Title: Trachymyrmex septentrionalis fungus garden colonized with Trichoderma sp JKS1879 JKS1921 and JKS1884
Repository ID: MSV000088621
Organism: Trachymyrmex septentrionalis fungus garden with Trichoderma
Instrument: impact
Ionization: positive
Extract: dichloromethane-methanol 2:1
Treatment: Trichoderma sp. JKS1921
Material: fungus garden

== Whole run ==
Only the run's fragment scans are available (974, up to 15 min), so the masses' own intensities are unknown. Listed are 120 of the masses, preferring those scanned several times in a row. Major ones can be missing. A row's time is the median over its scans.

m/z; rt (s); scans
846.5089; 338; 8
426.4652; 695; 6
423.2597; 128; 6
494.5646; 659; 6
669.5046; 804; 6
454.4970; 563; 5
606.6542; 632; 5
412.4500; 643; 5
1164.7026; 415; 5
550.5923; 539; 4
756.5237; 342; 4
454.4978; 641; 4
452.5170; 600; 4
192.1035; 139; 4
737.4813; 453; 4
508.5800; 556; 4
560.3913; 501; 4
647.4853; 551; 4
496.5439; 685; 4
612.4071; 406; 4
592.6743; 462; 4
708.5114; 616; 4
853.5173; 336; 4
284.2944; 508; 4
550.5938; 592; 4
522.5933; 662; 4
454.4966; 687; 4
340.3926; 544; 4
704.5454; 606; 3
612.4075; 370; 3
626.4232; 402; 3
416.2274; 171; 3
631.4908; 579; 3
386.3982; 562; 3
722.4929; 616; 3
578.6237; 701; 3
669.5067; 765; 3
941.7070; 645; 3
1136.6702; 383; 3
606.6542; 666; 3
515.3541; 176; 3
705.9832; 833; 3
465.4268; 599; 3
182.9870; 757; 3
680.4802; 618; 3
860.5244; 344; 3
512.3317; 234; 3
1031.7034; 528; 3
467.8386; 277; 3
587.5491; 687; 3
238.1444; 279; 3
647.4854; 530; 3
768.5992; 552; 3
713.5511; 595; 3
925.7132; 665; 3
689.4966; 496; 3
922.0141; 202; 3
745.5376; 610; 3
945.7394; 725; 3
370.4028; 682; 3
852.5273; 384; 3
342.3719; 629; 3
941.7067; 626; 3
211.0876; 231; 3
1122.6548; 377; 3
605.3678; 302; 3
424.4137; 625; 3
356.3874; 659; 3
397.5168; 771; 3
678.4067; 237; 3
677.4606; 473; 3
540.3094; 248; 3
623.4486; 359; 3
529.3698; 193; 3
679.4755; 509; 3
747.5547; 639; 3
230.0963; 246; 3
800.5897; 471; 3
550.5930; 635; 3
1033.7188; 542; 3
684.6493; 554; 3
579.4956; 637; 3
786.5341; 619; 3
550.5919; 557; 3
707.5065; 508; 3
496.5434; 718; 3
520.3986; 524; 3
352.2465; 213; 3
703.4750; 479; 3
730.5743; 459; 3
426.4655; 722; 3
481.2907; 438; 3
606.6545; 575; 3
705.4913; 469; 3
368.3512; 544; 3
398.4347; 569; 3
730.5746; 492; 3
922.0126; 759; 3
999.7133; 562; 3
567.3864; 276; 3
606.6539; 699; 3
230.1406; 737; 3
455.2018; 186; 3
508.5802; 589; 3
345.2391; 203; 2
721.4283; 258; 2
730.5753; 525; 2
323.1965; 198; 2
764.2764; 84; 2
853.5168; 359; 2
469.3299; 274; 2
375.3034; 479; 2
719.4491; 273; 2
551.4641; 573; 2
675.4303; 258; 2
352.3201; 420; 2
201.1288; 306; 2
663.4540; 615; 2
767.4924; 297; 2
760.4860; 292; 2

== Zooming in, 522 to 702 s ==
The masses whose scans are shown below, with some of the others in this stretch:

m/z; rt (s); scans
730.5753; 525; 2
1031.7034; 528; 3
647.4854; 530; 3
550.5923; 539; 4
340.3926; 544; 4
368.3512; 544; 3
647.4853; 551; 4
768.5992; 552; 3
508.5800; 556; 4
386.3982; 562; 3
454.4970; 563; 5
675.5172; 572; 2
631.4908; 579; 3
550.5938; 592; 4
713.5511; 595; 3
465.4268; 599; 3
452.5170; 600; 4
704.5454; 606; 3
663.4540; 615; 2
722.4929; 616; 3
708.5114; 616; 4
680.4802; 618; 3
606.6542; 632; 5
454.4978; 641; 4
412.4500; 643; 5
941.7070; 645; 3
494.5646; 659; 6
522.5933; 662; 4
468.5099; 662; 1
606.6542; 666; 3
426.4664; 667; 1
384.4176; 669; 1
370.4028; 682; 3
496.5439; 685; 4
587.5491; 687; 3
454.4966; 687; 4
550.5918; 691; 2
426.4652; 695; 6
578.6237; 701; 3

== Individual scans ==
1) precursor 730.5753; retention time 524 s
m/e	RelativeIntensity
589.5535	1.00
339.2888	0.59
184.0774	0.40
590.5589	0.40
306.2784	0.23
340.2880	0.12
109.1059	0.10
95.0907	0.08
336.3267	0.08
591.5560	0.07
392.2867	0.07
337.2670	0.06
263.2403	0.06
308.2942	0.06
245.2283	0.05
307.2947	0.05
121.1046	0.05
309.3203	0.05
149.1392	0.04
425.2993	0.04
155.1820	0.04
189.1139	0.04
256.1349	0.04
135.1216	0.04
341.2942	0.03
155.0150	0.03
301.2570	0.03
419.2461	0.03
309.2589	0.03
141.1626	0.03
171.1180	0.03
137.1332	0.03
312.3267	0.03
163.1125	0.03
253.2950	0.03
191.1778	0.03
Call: Composition C41H81NO7P+; not identified further. Confidence 1.00.
Peak assignments:
  184.0774 C12H10NO+
  245.2283 C18H29+
  263.2403 C18H31O+
  306.2784 C20H36NO+
  308.2942 C20H38NO+
  336.3267 C22H42NO+
  339.2888 C21H39O3+
  340.2880 C20H38NO3+

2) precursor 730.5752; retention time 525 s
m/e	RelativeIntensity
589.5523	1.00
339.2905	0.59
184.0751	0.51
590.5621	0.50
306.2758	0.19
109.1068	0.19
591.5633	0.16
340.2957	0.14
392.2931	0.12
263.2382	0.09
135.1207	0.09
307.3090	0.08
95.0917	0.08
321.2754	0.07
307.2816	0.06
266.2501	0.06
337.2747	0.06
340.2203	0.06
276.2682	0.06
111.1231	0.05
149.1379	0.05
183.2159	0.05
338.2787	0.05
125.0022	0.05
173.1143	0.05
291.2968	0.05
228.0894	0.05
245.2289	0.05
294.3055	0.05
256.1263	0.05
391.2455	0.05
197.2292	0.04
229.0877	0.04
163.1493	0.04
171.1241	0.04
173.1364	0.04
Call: Composition C41H81NO7P+; not identified further. Confidence 1.00.
Peak assignments:
  163.1493 C12H19+
  184.0751 C5H15NO4P+
  229.0877 C14H13O3+
  245.2289 C18H29+
  263.2382 C18H31O+
  266.2501 C17H32NO+
  276.2682 C19H34N+
  337.2747 C21H37O3+
  339.2905 C21H39O3+
  392.2931 C20H43NO4P+

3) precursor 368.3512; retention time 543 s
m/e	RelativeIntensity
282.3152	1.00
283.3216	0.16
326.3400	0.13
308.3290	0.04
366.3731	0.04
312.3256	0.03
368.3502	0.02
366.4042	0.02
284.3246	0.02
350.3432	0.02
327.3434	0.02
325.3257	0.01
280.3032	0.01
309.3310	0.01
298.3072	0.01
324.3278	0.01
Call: Composition C23H46NO2+; not identified further. Confidence 0.99.
Peak assignments:
  282.3152 C19H40N+ loss of C4H6O2
  368.3502 C23H46NO2+ precursor

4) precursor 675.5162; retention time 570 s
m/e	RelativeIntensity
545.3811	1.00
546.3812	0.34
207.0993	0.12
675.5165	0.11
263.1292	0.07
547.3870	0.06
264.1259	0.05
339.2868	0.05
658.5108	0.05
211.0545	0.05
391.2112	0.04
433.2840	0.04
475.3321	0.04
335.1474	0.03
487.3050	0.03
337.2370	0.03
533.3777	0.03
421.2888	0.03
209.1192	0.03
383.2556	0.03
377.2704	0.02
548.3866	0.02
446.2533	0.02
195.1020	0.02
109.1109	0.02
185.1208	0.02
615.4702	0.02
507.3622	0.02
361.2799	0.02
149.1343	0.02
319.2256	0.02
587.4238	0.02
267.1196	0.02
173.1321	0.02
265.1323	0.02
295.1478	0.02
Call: Tentative composition C39H72NaO7+. Confidence 0.51.
Peak assignments:
  207.0993 C10H16NaO3+
  263.1292 C15H19O4+
  339.2868 C19H40NaO3+
  545.3811 C31H54NaO6+ loss of C8H18O
  675.5165 C39H72NaO7+ precursor

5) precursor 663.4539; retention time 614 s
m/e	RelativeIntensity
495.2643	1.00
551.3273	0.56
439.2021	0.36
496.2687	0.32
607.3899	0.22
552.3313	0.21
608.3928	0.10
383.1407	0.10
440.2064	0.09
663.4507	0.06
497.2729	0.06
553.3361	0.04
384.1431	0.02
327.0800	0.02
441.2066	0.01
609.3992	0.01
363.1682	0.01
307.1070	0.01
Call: Tris(2,4-di-tert-butylphenyl)phosphate, C42H63O4P, [M+H]+, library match (level 2). SMILES CC(C)(C)c1ccc(OP(=O)(Oc2ccc(C(C)(C)C)cc2C(C)(C)C)Oc2ccc(C(C)(C)C)cc2C(C)(C)C)c(C(C)(C)C)c1.
Peak assignments:
  383.1407 C22H24O4P+
  551.3273 C34H48O4P+ loss of C8H16
  607.3899 C38H56O4P+ loss of C4H8
  663.4507 C42H64O4P+ precursor

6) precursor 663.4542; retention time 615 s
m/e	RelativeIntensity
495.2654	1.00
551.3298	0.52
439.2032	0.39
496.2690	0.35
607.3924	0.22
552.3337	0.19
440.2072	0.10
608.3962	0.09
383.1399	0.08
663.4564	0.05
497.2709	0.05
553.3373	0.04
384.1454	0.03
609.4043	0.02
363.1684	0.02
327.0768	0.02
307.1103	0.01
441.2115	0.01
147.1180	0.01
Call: [M+H]+, C42H63O4P, CC(C)(C)c1ccc(OP(=O)(Oc2ccc(C(C)(C)C)cc2C(C)(C)C)Oc2ccc(C(C)(C)C)cc2C(C)(C)C)c(C(C)(C)C)c1, Tris(2,4-di-tert-butylphenyl)phosphate [level 2] Stereochemistry is not determined.
Peak assignments:
  383.1399 C22H24O4P+
  439.2032 C26H32O4P+
  495.2654 C30H40O4P+ loss of C12H24
  551.3298 C34H48O4P+ loss of C8H16
  607.3924 C38H56O4P+ loss of C4H8
  663.4564 C42H64O4P+ precursor

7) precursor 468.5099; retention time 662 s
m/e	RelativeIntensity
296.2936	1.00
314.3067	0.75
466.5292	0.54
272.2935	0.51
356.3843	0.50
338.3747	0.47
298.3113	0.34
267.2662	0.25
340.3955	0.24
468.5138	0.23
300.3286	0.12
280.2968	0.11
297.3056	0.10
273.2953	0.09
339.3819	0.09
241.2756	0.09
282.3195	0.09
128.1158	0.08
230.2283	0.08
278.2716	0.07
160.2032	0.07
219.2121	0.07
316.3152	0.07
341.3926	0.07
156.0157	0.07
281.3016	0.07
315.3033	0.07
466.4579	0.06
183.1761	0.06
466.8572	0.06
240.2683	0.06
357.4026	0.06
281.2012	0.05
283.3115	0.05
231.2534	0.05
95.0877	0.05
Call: Tentative composition C31H66NO+. This scan alone may not settle the call. Some main peaks are unassigned, so the spectrum may be mixed.

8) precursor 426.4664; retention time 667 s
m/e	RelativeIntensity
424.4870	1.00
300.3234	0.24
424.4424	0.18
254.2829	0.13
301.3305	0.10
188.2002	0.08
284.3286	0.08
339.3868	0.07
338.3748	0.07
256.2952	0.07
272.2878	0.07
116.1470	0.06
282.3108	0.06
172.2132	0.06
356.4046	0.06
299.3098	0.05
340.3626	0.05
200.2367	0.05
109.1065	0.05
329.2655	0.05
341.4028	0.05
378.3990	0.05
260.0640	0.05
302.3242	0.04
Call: Tentative composition C28H60NO+. This scan alone may not settle the call. Some main peaks are unassigned, so the spectrum may be mixed.

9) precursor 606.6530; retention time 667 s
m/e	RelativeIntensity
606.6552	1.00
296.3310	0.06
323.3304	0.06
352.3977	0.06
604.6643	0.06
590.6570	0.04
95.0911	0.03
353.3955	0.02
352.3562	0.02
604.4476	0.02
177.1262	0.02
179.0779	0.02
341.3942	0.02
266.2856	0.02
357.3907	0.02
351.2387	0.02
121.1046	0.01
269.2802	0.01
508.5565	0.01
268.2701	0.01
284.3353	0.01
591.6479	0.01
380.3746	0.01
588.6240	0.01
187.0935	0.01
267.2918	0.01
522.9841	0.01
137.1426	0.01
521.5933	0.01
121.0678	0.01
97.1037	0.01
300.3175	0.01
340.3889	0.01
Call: Candidate ion formulas, none certain: C41H84NO+ 0.20.

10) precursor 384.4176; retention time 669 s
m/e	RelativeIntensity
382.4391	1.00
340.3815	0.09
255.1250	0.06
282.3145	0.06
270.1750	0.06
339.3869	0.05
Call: Tentative composition C25H54NO+. This scan alone may not settle the call. Some main peaks are unassigned, so the spectrum may be mixed.

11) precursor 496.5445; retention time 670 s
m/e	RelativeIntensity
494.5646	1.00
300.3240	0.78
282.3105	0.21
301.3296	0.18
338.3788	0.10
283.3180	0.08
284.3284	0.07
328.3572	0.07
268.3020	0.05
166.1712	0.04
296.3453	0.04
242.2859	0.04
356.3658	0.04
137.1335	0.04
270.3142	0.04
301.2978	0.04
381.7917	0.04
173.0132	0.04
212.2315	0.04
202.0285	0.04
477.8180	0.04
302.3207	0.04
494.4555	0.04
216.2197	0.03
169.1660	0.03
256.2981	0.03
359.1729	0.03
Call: Tentative composition C33H70NO+. This scan alone may not settle the call.

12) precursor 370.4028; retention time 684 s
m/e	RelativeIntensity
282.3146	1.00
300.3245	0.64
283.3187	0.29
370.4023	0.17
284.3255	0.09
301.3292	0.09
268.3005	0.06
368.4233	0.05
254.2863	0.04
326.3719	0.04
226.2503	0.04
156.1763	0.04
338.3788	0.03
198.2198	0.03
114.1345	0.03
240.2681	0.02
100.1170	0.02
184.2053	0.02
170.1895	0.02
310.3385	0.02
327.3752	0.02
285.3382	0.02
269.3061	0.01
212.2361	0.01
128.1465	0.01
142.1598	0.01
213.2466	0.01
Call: Tentative composition C24H52NO+. This scan alone may not settle the call.

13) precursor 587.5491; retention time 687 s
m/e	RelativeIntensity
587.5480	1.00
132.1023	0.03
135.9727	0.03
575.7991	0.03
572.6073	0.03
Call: Composition C36H72N2NaO2+; not identified further. Another ion of the same compound would help confirm this.

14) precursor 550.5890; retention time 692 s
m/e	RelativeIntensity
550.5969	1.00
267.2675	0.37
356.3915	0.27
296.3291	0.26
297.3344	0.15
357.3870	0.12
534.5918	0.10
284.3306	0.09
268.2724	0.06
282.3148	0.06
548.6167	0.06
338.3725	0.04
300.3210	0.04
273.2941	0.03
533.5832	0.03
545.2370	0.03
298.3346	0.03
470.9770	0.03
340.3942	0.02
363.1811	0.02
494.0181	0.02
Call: Tentative composition C37H76NO+. This scan alone may not settle the call.

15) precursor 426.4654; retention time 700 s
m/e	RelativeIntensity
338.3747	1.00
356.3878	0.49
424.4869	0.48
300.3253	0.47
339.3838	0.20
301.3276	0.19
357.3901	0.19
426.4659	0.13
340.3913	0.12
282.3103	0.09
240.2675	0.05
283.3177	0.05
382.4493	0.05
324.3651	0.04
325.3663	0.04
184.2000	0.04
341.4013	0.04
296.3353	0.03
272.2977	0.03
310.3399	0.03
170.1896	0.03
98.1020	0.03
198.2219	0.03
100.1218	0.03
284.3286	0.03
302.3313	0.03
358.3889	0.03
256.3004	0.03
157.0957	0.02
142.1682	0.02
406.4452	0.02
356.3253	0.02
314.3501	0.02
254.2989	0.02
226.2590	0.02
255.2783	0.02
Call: Tentative composition C28H60NO+. This scan alone may not settle the call. Some main peaks are unassigned, so the spectrum may be mixed.

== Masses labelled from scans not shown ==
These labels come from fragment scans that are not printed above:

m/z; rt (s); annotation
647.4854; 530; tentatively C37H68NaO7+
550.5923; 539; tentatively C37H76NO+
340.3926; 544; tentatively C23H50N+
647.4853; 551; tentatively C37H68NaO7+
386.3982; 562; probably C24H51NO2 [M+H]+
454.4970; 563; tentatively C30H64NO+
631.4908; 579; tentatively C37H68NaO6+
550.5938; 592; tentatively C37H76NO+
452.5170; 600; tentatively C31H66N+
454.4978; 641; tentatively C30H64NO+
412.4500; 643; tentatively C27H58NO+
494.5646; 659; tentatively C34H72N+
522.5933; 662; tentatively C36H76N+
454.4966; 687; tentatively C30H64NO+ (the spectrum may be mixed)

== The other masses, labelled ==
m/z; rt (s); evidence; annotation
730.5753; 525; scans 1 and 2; C41H81NO7P+
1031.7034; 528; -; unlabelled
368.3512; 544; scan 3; C23H46NO2+
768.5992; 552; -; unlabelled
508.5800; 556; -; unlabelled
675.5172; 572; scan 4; tentatively C39H72NaO7+
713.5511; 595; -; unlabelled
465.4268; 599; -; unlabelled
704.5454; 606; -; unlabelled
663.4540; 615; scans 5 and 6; putatively Tris(2,4-di-tert-butylphenyl)phosphate, C42H63O4P [M+H]+, usually a lab contaminant
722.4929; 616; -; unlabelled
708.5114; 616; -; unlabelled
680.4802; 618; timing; probably [M+NH4]+ of the molecule that gives 663.4540 (putatively Tris(2,4-di-tert-butylphenyl)phosphate), usually a lab contaminant
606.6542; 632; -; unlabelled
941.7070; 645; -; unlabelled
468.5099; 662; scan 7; tentatively C31H66NO+ (the spectrum may be mixed)
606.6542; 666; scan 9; unlabelled
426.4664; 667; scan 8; tentatively C28H60NO+ (the spectrum may be mixed)
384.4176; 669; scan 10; tentatively C25H54NO+ (the spectrum may be mixed)
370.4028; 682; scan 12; tentatively C24H52NO+
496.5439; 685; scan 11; tentatively C33H70NO+
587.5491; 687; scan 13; probably C36H72N2NaO2+
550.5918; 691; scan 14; tentatively C37H76NO+
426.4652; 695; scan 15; tentatively C28H60NO+ (the spectrum may be mixed)
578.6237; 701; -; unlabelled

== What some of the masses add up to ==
- At 615 s, 2 masses probably come from one molecule, putatively Tris(2,4-di-tert-butylphenyl)phosphate (C42H63O4P), usually a lab contaminant: 663.4540 [M+H]+ and 680.4802 [M+NH4]+.